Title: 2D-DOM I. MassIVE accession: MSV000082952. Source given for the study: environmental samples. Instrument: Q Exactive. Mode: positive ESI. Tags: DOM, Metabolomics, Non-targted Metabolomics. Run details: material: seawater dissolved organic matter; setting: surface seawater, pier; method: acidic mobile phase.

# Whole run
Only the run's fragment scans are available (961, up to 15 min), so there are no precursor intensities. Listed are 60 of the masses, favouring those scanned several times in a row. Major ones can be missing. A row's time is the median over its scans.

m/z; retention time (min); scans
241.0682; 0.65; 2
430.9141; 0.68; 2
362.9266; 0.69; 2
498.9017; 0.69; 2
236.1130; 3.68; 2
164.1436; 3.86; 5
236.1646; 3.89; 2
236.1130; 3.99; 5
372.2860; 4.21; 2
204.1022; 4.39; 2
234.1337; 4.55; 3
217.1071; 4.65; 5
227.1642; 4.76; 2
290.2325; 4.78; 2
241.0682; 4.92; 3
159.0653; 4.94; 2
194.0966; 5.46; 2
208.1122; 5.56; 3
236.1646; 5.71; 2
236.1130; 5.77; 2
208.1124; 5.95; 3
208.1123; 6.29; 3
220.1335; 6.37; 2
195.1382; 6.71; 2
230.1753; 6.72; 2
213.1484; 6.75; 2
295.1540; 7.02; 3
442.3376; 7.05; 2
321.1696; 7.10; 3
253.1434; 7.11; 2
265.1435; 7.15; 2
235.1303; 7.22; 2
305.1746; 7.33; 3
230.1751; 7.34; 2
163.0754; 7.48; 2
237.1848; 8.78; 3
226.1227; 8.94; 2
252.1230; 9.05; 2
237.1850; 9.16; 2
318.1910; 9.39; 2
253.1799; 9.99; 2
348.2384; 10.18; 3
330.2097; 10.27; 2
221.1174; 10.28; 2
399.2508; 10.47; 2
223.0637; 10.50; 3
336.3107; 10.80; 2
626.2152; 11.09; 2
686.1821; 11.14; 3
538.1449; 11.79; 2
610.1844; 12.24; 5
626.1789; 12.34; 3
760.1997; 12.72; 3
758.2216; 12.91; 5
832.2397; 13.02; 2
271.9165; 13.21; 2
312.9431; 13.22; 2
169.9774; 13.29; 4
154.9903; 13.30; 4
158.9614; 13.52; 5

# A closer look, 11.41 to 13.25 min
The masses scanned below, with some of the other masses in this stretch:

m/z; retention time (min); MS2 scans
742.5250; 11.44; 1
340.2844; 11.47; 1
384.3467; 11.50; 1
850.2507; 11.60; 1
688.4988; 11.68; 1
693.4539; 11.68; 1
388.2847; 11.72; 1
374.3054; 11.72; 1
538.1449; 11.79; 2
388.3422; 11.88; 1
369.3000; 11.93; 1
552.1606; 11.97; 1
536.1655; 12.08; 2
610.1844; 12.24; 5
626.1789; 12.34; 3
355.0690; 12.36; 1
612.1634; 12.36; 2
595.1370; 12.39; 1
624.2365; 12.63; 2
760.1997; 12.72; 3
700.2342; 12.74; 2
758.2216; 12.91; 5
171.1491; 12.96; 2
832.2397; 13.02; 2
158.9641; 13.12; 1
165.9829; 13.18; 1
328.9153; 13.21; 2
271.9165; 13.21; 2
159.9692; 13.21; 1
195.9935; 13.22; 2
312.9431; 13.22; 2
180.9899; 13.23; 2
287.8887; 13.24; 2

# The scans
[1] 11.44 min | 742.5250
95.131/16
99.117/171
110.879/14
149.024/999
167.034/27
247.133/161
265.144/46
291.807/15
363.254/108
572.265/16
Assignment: Small ions: 99.117 C7H15+. Candidate ion formulas, none certain: C44H72NO8+, score 0.79; C37H77NO11P+, score 0.10. The first would be C44H71NO8 as [M+H]+.

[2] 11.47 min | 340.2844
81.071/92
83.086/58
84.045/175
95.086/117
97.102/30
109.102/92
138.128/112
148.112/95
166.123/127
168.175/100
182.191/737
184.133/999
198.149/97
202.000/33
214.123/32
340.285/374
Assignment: Ion formula C20H38NO3+; adduct and structure open.

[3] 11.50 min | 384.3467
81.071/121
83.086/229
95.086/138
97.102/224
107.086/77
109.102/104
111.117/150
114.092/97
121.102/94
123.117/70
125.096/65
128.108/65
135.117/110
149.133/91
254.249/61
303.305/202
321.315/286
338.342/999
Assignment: Likely formula C23H45NO3 ([M+H]+, ion C23H46NO3+).
Chance of each structure for C23H45NO3 [M+H]+:
23-amino-23-oxotricosanoic acid, NC(=O)CCCCCCCCCCCCCCCCCCCCCC(=O)O: 0.14
other: 0.86

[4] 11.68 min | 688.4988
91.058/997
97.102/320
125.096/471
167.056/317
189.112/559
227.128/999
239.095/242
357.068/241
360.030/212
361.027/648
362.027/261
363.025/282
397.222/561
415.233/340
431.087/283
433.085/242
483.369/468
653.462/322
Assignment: Ion formula C37H70NO10+; adduct and structure open.

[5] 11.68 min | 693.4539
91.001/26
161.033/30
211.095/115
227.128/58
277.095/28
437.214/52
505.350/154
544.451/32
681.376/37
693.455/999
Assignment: Tentative composition C37H66NaO10+.

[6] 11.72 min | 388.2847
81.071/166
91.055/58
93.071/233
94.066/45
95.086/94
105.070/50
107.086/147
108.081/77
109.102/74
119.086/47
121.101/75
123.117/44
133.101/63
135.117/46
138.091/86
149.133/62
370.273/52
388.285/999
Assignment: Assigned ions: 107.086 C8H11+, 95.086 C7H11+, 93.071 C7H9+, 81.071 C6H9+. Ion formula C24H38NO3+; adduct and structure open.

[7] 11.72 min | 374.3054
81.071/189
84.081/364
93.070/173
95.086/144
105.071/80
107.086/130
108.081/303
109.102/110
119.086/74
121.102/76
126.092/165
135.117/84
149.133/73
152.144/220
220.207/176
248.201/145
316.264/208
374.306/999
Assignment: Ion formula C24H40NO2+; adduct and structure open.

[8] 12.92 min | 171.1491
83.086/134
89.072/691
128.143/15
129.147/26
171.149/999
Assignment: Likely formula C9H18N2O ([M+H]+, ion C9H19N2O+).
Chance of each structure for C9H18N2O [M+H]+:
1-Cyclohexyl-3-ethylurea, CCNC(=O)NC1CCCCC1: 0.29
3-Cyclohexyl-1,1-dimethylurea, CN(C)C(=O)NC1CCCCC1: 0.05
other: 0.66

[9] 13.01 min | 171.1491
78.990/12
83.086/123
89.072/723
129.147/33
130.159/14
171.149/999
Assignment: Fragment formulas: 89.072 C3H9N2O+, 83.086 C6H11+. Likely formula C9H18N2O ([M+H]+, ion C9H19N2O+).
Chance of each structure for C9H18N2O [M+H]+:
3-Cyclohexyl-1,1-dimethylurea, CN(C)C(=O)NC1CCCCC1: 0.10
other: 0.90

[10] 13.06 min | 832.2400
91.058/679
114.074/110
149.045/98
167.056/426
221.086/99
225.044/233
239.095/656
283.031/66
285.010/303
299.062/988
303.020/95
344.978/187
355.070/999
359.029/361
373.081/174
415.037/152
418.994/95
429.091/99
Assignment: Likely siloxane background ion.

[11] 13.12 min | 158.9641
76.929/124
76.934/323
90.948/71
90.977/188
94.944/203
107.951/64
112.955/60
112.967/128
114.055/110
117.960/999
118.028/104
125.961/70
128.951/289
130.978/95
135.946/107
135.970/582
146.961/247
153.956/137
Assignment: Likely salt cluster ion.

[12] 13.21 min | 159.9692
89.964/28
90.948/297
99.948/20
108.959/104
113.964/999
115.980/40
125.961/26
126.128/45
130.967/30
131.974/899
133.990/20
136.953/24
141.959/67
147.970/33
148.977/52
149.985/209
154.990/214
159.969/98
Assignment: Likely inorganic or metal-containing ion.

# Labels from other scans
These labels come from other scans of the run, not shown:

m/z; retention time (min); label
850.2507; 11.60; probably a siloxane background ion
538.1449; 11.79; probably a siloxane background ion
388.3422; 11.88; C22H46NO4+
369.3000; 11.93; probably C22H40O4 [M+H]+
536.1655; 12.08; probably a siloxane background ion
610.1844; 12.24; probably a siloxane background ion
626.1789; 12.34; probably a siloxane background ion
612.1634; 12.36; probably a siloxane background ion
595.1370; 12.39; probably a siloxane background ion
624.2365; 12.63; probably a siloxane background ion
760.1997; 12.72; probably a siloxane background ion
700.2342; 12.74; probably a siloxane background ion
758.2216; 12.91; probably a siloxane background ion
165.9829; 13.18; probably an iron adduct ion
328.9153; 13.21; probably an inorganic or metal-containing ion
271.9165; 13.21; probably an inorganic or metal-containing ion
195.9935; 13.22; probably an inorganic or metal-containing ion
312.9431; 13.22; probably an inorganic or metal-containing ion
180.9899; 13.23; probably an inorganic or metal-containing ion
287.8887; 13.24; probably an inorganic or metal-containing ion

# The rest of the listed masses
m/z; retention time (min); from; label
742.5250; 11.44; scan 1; unassigned
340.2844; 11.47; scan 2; C20H38NO3+
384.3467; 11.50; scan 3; probably C23H45NO3 [M+H]+
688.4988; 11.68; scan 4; C37H70NO10+
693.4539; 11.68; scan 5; tentatively C37H66NaO10+
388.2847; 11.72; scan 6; C24H38NO3+
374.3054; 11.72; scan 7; C24H40NO2+
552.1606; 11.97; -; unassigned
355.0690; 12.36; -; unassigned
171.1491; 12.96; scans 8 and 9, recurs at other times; probably C9H18N2O [M+H]+ (perhaps background, or a peak's tail)
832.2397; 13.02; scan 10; probably a siloxane background ion
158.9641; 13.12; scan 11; probably a salt cluster ion
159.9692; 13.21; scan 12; probably an inorganic or metal-containing ion